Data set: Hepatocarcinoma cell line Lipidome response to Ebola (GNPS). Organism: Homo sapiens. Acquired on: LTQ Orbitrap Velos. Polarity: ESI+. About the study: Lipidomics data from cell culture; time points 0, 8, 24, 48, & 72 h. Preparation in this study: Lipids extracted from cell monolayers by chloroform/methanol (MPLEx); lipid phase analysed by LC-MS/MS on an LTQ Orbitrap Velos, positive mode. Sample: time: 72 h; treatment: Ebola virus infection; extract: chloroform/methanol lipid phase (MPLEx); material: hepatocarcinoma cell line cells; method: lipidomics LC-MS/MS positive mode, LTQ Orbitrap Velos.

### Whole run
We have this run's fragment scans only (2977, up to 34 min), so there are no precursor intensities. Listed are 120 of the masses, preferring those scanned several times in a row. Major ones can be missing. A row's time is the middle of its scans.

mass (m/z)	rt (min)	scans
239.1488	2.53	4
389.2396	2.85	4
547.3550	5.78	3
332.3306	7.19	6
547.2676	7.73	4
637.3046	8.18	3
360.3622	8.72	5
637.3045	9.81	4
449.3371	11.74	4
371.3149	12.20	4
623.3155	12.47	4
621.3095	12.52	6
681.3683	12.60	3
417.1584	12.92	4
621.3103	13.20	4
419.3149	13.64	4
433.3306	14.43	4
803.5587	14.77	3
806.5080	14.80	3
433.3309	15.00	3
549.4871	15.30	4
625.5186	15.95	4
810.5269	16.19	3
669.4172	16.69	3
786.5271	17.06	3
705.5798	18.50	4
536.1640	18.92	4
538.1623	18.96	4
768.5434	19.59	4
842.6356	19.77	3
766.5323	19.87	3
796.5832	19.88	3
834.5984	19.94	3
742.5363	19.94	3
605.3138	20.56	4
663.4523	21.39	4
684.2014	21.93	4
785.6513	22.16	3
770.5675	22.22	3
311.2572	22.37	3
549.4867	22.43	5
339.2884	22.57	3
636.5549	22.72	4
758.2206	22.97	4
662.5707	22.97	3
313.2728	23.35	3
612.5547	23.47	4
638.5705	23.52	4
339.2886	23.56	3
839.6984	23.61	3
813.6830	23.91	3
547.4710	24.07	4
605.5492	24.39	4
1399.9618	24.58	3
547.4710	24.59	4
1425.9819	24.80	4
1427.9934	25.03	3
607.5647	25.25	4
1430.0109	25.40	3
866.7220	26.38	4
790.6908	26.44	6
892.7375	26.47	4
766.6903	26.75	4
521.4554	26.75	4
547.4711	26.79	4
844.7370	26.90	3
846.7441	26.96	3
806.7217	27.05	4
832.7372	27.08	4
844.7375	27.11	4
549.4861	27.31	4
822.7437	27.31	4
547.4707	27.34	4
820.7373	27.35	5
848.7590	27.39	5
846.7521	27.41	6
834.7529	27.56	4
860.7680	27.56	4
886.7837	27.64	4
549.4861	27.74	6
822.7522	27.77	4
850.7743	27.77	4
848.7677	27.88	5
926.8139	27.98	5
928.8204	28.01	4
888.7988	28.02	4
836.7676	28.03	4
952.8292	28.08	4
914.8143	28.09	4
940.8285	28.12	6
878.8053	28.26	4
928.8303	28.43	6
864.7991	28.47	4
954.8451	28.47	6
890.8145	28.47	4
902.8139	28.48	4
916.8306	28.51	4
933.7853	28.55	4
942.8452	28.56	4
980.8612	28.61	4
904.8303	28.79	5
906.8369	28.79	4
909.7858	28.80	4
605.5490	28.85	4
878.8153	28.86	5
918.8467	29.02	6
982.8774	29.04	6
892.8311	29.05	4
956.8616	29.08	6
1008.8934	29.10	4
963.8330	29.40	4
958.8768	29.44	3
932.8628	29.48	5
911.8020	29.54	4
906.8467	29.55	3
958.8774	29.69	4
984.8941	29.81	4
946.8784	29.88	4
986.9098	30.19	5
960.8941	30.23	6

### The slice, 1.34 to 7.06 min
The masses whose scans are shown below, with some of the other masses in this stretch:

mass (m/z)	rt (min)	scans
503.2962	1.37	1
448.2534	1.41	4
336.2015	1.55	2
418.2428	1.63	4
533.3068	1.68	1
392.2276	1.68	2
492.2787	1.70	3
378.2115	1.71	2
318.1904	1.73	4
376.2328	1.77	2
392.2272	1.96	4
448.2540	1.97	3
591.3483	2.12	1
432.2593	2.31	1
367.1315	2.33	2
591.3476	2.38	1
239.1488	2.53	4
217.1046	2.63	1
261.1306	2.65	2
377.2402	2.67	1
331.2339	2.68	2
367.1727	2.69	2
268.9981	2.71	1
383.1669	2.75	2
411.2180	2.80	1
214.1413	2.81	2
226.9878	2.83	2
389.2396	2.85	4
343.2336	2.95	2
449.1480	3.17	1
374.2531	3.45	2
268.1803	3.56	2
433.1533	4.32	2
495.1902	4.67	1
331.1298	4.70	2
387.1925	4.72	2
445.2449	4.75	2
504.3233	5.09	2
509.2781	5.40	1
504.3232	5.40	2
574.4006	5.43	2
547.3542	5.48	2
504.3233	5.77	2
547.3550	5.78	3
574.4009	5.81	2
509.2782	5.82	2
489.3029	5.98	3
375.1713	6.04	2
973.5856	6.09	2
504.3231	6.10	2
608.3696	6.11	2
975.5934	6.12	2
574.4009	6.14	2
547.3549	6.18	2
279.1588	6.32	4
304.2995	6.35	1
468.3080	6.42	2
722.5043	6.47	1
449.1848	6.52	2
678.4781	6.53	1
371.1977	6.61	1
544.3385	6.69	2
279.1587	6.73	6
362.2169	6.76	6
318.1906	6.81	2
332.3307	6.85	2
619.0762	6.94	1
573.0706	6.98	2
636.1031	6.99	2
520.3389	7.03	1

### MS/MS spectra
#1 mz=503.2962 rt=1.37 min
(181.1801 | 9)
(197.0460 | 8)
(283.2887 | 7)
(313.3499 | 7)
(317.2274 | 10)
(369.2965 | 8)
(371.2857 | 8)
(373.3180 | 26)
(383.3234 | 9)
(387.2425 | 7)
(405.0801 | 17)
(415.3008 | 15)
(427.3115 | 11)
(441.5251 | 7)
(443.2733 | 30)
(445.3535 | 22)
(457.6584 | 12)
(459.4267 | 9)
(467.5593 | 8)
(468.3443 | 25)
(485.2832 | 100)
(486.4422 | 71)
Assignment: Ion formula probably C27H44NaO7+.

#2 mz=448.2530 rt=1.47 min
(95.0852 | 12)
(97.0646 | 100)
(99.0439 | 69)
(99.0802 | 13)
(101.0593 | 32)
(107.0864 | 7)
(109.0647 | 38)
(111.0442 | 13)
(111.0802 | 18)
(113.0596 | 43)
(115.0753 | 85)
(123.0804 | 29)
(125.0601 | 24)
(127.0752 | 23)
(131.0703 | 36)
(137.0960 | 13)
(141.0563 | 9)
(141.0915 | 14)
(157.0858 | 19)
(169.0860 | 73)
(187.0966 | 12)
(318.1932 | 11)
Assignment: Ion formula probably C21H38NO9+.
Annotated peaks:
- 187.0966 C9H15O4+
- 169.0860 C9H13O3+
- 157.0858 C8H13O3+
- 141.0915 C8H13O2+
- 137.0960 C9H13O+
- 131.0703 C6H11O3+
- 127.0752 C7H11O2+
- 125.0601 C7H9O2+
- 123.0804 C8H11O+
- 115.0753 C6H11O2+
- 113.0596 C6H9O2+
- 111.0802 C7H11O+
- 111.0442 C6H7O2+
- 109.0647 C7H9O+
- 107.0864 C8H11+
- 101.0593 C5H9O2+
- 99.0802 C6H11O+
- 99.0439 C5H7O2+
- 97.0646 C6H9O+
- 95.0852 C7H11+

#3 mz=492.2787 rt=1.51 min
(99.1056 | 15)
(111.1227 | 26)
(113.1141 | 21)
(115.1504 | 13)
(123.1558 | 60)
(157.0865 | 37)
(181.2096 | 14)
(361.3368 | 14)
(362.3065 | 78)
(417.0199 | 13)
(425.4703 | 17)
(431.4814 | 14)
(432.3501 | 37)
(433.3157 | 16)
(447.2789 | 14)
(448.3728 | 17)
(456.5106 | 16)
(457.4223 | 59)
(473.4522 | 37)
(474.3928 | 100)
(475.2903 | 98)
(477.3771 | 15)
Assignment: Composition C23H42NO10+; not identified further. A better scan would help confirm this. Some main peaks are unassigned, so the spectrum may be mixed.

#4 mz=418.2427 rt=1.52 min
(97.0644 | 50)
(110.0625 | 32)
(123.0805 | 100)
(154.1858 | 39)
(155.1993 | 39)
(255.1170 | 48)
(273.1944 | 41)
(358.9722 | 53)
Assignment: Ion formula probably C20H36NO8+.

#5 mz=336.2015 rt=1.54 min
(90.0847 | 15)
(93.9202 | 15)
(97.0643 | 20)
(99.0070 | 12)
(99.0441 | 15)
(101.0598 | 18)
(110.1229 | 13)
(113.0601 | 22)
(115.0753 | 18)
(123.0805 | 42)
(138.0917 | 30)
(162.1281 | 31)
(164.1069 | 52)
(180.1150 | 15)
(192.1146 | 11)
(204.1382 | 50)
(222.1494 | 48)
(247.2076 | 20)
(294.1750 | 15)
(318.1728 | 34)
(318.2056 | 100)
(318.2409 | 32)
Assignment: Ion formula probably C15H30NO7+. This ion alone may not settle the call.
Annotated peaks:
- 222.1494 C13H20NO2+
- 204.1382 C13H18NO+
- 192.1146 C12H16O2+•
- 180.1150 C11H16O2+•
- 164.1069 C10H14NO+
- 162.1281 C11H16N+
- 138.0917 C8H12NO+
- 123.0805 C8H11O+
- 115.0753 C6H11O2+
- 113.0601 C6H9O2+
- 101.0598 C5H9O2+
- 99.0441 C5H7O2+
- 99.0070 C4H3O3+
- 97.0643 C6H9O+

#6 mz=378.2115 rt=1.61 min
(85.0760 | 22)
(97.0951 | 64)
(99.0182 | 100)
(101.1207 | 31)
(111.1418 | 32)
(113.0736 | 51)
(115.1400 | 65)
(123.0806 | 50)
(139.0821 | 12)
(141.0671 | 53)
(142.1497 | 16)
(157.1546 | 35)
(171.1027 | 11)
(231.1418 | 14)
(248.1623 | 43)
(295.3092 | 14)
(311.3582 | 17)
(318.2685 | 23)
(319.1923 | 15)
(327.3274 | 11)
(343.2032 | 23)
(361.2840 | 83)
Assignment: By mass alone: 123.0806 C8H11O+, 85.0760 C4H9N2+.

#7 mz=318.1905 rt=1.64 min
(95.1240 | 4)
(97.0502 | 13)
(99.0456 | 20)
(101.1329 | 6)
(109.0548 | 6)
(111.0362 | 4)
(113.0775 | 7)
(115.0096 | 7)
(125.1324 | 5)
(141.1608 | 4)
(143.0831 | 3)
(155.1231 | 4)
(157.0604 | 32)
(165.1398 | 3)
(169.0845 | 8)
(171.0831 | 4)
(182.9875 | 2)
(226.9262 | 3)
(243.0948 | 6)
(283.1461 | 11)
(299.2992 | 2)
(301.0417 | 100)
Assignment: Composition C15H28NO6+; not identified further. A better scan would help confirm this. Some main peaks are unassigned, so the spectrum may be mixed.

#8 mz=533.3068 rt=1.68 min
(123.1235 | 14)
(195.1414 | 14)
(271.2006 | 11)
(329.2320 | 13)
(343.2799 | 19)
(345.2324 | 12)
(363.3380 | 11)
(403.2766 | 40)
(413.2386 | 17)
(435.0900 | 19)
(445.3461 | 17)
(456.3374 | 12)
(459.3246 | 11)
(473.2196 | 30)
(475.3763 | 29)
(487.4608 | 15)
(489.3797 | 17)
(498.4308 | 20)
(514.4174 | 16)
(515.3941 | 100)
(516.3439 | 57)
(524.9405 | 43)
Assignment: Ion formula probably C28H46NaO8+. A better scan would help confirm this. Some main peaks are unassigned, so the spectrum may be mixed.

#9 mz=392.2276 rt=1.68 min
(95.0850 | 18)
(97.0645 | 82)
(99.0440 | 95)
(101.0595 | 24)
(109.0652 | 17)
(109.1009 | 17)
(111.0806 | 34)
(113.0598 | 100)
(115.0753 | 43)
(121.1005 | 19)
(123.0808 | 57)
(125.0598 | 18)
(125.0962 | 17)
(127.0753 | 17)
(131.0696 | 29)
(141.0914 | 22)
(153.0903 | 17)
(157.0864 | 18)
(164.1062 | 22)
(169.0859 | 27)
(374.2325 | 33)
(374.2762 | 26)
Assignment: Ion formula probably C18H34NO8+.
Annotated peaks:
- 169.0859 C9H13O3+
- 164.1062 C10H14NO+
- 157.0864 C8H13O3+
- 153.0903 C9H13O2+
- 141.0914 C8H13O2+
- 131.0696 C6H11O3+
- 127.0753 C7H11O2+
- 125.0962 C8H13O+
- 125.0598 C7H9O2+
- 123.0808 C8H11O+
- 121.1005 C9H13+
- 115.0753 C6H11O2+
- 113.0598 C6H9O2+
- 111.0806 C7H11O+
- 109.1009 C8H13+
- 109.0652 C7H9O+
- 101.0595 C5H9O2+
- 99.0440 C5H7O2+
- 97.0645 C6H9O+
- 95.0850 C7H11+

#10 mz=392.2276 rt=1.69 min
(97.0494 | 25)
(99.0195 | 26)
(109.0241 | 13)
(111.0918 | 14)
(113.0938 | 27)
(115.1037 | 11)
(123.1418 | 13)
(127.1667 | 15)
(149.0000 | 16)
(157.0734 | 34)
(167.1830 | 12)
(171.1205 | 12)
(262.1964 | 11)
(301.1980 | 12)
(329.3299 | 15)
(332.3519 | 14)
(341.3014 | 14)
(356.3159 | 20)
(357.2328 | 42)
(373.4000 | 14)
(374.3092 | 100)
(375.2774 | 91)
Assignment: By mass alone: 111.0918 C6H11N2+, 99.0195 C3H3N2O2+.

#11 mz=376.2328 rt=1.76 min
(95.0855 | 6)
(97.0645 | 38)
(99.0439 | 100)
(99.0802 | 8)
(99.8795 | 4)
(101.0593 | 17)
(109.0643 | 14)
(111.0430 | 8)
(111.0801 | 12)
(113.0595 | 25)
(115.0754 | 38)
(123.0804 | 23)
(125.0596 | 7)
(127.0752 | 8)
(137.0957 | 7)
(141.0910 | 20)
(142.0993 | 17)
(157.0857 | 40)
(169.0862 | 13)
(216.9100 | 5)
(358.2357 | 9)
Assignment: Tentative formulas, best first: C18H34NO7+ 0.59. Assuming C18H34NO7+: assigned product ions: 169.0862 C9H13O3+, 157.0857 C8H13O3+, 141.0910 C8H13O2+, 137.0957 C9H13O+, 127.0752 C7H11O2+, 125.0596 C7H9O2+, 123.0804 C8H11O+, 115.0754 C6H11O2+, 113.0595 C6H9O2+, 111.0801 C7H11O+, 109.0643 C7H9O+, 101.0593 C5H9O2+, 99.0802 C6H11O+, 99.0439 C5H7O2+, 97.0645 C6H9O+, 95.0855 C7H11+.

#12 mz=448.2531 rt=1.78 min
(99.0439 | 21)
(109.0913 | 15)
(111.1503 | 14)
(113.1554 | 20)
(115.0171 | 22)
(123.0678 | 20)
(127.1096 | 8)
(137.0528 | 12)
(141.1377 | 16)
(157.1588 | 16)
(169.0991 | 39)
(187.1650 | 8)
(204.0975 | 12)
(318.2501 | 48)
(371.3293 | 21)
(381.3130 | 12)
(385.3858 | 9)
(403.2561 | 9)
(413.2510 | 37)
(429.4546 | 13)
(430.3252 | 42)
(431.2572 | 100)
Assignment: By mass alone: 157.1588 C10H21O+, 99.0439 C5H7O2+.

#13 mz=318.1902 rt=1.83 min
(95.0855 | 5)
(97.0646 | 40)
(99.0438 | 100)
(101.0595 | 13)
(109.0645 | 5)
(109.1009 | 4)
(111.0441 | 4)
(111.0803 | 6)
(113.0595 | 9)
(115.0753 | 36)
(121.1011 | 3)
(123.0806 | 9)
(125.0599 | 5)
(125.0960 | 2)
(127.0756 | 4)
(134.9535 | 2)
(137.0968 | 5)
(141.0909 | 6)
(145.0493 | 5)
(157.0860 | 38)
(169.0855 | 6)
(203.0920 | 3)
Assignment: Ion C15H28NO6+, likely [M+NH4]+ of C15H24O6; structure open.
Annotated peaks:
- 169.0855 C9H13O3+ (C6H15NO3 lost)
- 157.0860 C8H13O3+ (C7H15NO3 lost)
- 145.0493 C6H9O4+ (C9H19NO2 lost)
- 141.0909 C8H13O2+ (C7H15NO4 lost)
- 137.0968 C9H13O+ (C6H15NO5 lost)
- 127.0756 C7H11O2+ (C8H17NO4 lost)
- 125.0599 C7H9O2+ (C8H19NO4 lost)
- 123.0806 C8H11O+ (C7H17NO5 lost)
- 115.0753 C6H11O2+
- 113.0595 C6H9O2+
- 111.0803 C7H11O+
- 109.0645 C7H9O+
- 101.0595 C5H9O2+
- 99.0438 C5H7O2+
- 97.0646 C6H9O+
- 95.0855 C7H11+
Chance of each structure for C15H24O6 [M+NH4]+:
- CC=COC1C(C2COC(C)(C)O2)OC2OC(C)(C)OC21: 0.11
- not listed: 0.89

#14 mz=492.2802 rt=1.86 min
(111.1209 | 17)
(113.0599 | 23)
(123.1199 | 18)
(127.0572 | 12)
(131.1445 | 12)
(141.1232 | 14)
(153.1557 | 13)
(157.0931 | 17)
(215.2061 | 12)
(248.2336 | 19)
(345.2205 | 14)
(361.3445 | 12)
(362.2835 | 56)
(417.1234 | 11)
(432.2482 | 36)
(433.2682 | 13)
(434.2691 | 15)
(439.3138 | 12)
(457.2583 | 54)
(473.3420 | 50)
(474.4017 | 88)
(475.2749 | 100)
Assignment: Ion formula probably C23H42NO10+. A better scan would help confirm this. Some main peaks are unassigned, so the spectrum may be mixed.

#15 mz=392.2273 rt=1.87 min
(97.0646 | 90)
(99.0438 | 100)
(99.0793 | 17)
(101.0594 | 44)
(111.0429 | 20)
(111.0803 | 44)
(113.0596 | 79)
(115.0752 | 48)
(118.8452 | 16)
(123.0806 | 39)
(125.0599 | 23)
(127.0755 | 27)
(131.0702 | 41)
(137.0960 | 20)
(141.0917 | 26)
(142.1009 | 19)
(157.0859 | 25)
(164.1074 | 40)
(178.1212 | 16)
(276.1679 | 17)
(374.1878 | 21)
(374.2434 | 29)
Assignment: Ion formula probably C18H34NO8+.
Annotated peaks:
- 164.1074 C10H14NO+
- 157.0859 C8H13O3+
- 141.0917 C8H13O2+
- 137.0960 C9H13O+
- 131.0702 C6H11O3+
- 127.0755 C7H11O2+
- 125.0599 C7H9O2+
- 123.0806 C8H11O+
- 115.0752 C6H11O2+
- 113.0596 C6H9O2+
- 111.0803 C7H11O+
- 101.0594 C5H9O2+
- 99.0438 C5H7O2+
- 97.0646 C6H9O+

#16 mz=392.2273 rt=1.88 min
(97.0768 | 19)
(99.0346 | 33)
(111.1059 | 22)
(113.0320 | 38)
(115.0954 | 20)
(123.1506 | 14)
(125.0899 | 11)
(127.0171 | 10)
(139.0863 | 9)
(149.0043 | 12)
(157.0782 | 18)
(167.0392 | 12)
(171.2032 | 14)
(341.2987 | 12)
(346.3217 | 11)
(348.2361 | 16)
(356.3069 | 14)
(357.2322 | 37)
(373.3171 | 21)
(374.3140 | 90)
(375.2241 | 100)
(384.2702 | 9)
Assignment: By mass alone: 139.0863 C7H11N2O+.

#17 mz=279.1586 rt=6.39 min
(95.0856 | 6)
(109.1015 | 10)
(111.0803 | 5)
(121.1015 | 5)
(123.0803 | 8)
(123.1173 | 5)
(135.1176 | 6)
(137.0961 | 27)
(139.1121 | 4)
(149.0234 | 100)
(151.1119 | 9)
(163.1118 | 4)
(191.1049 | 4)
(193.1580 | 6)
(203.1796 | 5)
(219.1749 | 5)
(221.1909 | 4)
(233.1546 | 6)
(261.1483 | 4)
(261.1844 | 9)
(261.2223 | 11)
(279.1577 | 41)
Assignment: Ion C16H23O4+, likely [M+H]+ of C16H22O4; structure open.
Annotated peaks:
- 279.1577 precursor
- 233.1546 C15H21O2+ (CH2O2 lost)
- 193.1580 C13H21O+ (C3H2O3 lost)
- 151.1119 C10H15O+ (C6H8O3 lost)
- 149.0234 C8H5O3+ (C8H18O lost)
- 137.0961 C9H13O+ (C7H10O3 lost)
- 135.1176 C10H15+ (C6H8O4 lost)
- 123.1173 C9H15+ (C7H8O4 lost)
- 123.0803 C8H11O+ (C8H12O3 lost)
- 121.1015 C9H13+ (C7H10O4 lost)
- 111.0803 C7H11O+ (C9H12O3 lost)
- 109.1015 C8H13+ (C8H10O4 lost)
- 95.0856 C7H11+ (C9H12O4 lost)

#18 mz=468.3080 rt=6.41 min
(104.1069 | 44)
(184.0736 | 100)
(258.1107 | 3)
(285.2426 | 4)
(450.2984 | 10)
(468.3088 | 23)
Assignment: lysophosphatidylcholine; LPC 14:0; C22H46NO7P; [M+H]+.
Annotated peaks:
- 468.3088 precursor
- 450.2984 C22H45NO6P+ (H2O lost)
- 184.0736 C5H15NO4P+
- 104.1069 C5H14NO+

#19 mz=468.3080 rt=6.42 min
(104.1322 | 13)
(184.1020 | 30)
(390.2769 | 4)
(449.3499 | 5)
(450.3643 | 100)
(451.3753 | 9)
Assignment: Composition C22H47NO7P+; not identified further. A better scan would help confirm this. Some main peaks are unassigned, so the spectrum may be mixed.

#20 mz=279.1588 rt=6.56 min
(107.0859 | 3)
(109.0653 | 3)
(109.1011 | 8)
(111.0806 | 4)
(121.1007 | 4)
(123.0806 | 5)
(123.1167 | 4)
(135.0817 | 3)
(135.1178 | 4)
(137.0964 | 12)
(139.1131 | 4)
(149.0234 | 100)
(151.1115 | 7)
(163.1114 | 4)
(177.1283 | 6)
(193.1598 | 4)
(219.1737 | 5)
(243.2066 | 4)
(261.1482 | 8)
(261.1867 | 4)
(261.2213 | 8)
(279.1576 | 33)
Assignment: Ion C16H23O4+, likely [M+H]+ of C16H22O4; structure open.
Annotated peaks:
- 279.1576 precursor
- 261.1482 C16H21O3+ (H2O lost)
- 177.1283 C12H17O+ (C4H6O3 lost)
- 151.1115 C10H15O+ (C6H8O3 lost)
- 149.0234 C8H5O3+ (C8H18O lost)
- 137.0964 C9H13O+ (C7H10O3 lost)
- 123.0806 C8H11O+ (C8H12O3 lost)
- 121.1007 C9H13+ (C7H10O4 lost)
- 109.1011 C8H13+ (C8H10O4 lost)

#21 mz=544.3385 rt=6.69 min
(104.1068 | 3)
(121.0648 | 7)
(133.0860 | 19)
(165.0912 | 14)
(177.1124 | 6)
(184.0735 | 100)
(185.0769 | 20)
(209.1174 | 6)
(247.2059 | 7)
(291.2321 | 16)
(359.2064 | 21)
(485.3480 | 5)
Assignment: [M+H]+ of LPC 20:4, C28H50NO7P (rule-based lipid annotation). Double-bond position and branching are not determined.
Annotated peaks:
- 291.2321 C19H31O2+
- 247.2059 C17H27O+
- 209.1174 C12H17O3+
- 184.0735 C5H15NO4P+
- 165.0912 C10H13O2+
- 121.0648 C8H9O+

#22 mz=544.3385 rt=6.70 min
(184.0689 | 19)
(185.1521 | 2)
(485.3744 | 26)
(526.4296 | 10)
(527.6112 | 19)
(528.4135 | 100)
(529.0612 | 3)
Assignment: Ion formula probably C28H51NO7P+. Some main peaks are unassigned, so the spectrum may be mixed.

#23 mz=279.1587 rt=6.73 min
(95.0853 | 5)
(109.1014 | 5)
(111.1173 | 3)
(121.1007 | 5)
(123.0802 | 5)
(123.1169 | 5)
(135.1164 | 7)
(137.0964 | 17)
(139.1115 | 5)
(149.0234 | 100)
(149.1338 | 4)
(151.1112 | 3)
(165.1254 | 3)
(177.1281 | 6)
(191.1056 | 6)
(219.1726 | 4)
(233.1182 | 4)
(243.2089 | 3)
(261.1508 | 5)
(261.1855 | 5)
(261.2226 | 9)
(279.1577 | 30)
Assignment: Ion C16H23O4+, likely [M+H]+ of C16H22O4; structure open.
Annotated peaks:
- 279.1577 precursor
- 177.1281 C12H17O+ (C4H6O3 lost)
- 149.0234 C8H5O3+ (C8H18O lost)
- 139.1115 C9H15O+ (C7H8O3 lost)
- 137.0964 C9H13O+ (C7H10O3 lost)
- 135.1164 C10H15+ (C6H8O4 lost)
- 123.1169 C9H15+ (C7H8O4 lost)
- 123.0802 C8H11O+ (C8H12O3 lost)
- 121.1007 C9H13+ (C7H10O4 lost)
- 109.1014 C8H13+ (C8H10O4 lost)
- 95.0853 C7H11+ (C9H12O4 lost)

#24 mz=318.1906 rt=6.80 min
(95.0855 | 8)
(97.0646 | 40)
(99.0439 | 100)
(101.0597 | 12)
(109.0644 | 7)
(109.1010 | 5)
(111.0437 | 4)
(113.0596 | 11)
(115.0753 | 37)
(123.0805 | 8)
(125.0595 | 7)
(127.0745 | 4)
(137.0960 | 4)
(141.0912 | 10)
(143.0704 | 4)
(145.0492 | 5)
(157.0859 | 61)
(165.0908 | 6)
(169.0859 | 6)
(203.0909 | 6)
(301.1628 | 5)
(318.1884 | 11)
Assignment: Composition C15H28NO6+; not identified further.
Annotated peaks:
- 318.1884 precursor
- 203.0909 C9H15O5+ (C6H13NO lost)
- 169.0859 C9H13O3+ (C6H15NO3 lost)
- 165.0908 C10H13O2+
- 157.0859 C8H13O3+ (C7H15NO3 lost)
- 145.0492 C6H9O4+ (C9H19NO2 lost)
- 141.0912 C8H13O2+ (C7H15NO4 lost)
- 137.0960 C9H13O+ (C6H15NO5 lost)
- 125.0595 C7H9O2+ (C8H19NO4 lost)
- 123.0805 C8H11O+ (C7H17NO5 lost)
- 115.0753 C6H11O2+
- 113.0596 C6H9O2+
- 109.1010 C8H13+
- 109.0644 C7H9O+
- 101.0597 C5H9O2+
- 99.0439 C5H7O2+
- 97.0646 C6H9O+
- 95.0855 C7H11+

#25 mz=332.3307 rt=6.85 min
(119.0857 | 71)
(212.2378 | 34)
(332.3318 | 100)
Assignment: Composition C23H42N+; not identified further. Class: Benzene and substituted derivatives.
Annotated peaks:
- 332.3318 precursor
- 212.2378 C14H30N+ (C9H12 lost)
- 119.0857 C9H11+

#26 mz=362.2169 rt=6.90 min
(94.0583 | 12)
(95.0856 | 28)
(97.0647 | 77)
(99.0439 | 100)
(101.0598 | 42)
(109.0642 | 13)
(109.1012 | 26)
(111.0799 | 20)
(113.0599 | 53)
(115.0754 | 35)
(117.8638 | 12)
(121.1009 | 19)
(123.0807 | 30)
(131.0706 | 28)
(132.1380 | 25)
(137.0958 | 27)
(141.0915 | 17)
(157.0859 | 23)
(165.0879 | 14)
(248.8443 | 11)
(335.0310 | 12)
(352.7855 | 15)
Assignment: Composition C17H32NO7+; not identified further.
Annotated peaks:
- 157.0859 C8H13O3+
- 141.0915 C8H13O2+
- 137.0958 C9H13O+
- 131.0706 C6H11O3+
- 123.0807 C8H11O+
- 121.1009 C9H13+
- 115.0754 C6H11O2+
- 113.0599 C6H9O2+
- 111.0799 C7H11O+
- 109.1012 C8H13+
- 109.0642 C7H9O+
- 101.0598 C5H9O2+
- 99.0439 C5H7O2+
- 97.0647 C6H9O+
- 95.0856 C7H11+

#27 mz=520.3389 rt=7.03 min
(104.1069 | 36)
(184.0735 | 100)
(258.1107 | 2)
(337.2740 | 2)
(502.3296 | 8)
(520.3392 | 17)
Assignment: Fragments are those of a lysophosphatidylcholine. Mass fits LPC 18:2, C26H50NO7P, as [M+H]+. The chain is known only by its carbons and double bonds.
Annotated peaks:
- 520.3392 precursor
- 502.3296 C26H49NO6P+ (H2O lost)
- 184.0735 C5H15NO4P+
- 104.1069 C5H14NO+

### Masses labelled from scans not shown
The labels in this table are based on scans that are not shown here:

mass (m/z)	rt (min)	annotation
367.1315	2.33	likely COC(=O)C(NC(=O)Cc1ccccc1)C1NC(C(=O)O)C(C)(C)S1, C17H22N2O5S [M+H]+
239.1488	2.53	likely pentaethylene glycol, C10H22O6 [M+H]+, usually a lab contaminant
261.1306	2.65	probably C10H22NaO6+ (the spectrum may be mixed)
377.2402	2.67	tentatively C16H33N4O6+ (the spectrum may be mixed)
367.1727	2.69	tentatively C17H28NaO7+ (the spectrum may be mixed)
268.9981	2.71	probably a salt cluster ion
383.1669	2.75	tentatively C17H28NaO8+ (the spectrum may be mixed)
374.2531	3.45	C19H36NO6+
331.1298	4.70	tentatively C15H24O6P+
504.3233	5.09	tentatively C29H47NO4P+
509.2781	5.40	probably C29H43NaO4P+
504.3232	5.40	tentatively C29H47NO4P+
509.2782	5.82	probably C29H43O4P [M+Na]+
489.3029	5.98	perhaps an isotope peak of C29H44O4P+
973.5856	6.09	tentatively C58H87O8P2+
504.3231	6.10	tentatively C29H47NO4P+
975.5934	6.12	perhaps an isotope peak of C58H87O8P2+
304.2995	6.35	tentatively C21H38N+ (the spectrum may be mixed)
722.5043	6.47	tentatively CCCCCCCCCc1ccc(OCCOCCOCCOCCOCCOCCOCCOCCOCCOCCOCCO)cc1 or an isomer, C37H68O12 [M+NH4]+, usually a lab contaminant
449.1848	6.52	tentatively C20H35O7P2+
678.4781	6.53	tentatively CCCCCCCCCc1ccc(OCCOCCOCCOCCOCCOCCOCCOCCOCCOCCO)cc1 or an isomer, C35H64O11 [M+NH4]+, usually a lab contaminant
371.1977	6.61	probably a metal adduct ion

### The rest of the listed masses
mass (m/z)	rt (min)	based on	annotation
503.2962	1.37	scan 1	tentatively C27H44NaO7+
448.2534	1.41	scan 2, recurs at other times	tentatively C21H38NO9+ (perhaps background, or a peak's tail)
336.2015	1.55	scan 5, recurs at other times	tentatively C15H30NO7+ (perhaps background, or a peak's tail)
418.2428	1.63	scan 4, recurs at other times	tentatively C20H36NO8+ (perhaps background, or a peak's tail)
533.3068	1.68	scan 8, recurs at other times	tentatively C28H46NaO8+ (the spectrum may be mixed) (perhaps background, or a peak's tail)
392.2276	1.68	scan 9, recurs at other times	tentatively C18H34NO8+ (perhaps background, or a peak's tail)
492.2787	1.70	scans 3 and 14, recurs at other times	probably C23H42NO10+ (the spectrum may be mixed) (perhaps background, or a peak's tail)
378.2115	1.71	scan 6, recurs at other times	unknown (perhaps background, or a peak's tail)
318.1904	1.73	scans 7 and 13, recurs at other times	probably C15H24O6 [M+NH4]+ (perhaps background, or a peak's tail)
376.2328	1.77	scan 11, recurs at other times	unknown (perhaps background, or a peak's tail)
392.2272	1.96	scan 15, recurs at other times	tentatively C18H34NO8+ (perhaps background, or a peak's tail)
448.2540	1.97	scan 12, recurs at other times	unknown (perhaps background, or a peak's tail)
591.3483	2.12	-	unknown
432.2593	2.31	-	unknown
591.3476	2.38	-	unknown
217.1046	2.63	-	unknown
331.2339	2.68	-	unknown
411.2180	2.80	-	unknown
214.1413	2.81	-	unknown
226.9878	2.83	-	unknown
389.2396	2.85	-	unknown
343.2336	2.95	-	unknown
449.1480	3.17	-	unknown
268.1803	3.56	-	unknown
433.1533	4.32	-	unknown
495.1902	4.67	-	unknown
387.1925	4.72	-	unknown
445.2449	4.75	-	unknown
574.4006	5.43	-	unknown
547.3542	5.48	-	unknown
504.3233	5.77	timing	probably [M+NH4]+ of the molecule that gives 509.2782 (C29H43O4P)
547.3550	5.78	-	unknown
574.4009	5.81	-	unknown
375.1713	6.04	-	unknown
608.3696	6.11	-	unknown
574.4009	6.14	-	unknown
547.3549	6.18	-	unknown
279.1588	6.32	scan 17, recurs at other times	probably C16H22O4 [M+H]+ (perhaps background, or a peak's tail)
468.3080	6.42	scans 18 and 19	LPC 14:0, C22H46NO7P [M+H]+
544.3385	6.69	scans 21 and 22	LPC 20:4, C28H50NO7P [M+H]+
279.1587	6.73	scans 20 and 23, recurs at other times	probably C16H22O4 [M+H]+ (perhaps background, or a peak's tail)
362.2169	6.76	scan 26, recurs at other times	C17H32NO7+ (perhaps background, or a peak's tail)
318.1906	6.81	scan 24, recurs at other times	C15H28NO6+ (perhaps background, or a peak's tail)
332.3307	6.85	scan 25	C23H42N+
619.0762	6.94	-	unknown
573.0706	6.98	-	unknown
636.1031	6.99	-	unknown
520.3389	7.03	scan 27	LPC 18:2, C26H50NO7P [M+H]+

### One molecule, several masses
- At 5.82 min, 2 masses probably come from one molecule, C29H43O4P: 509.2782 [M+Na]+ and 504.3233 [M+NH4]+.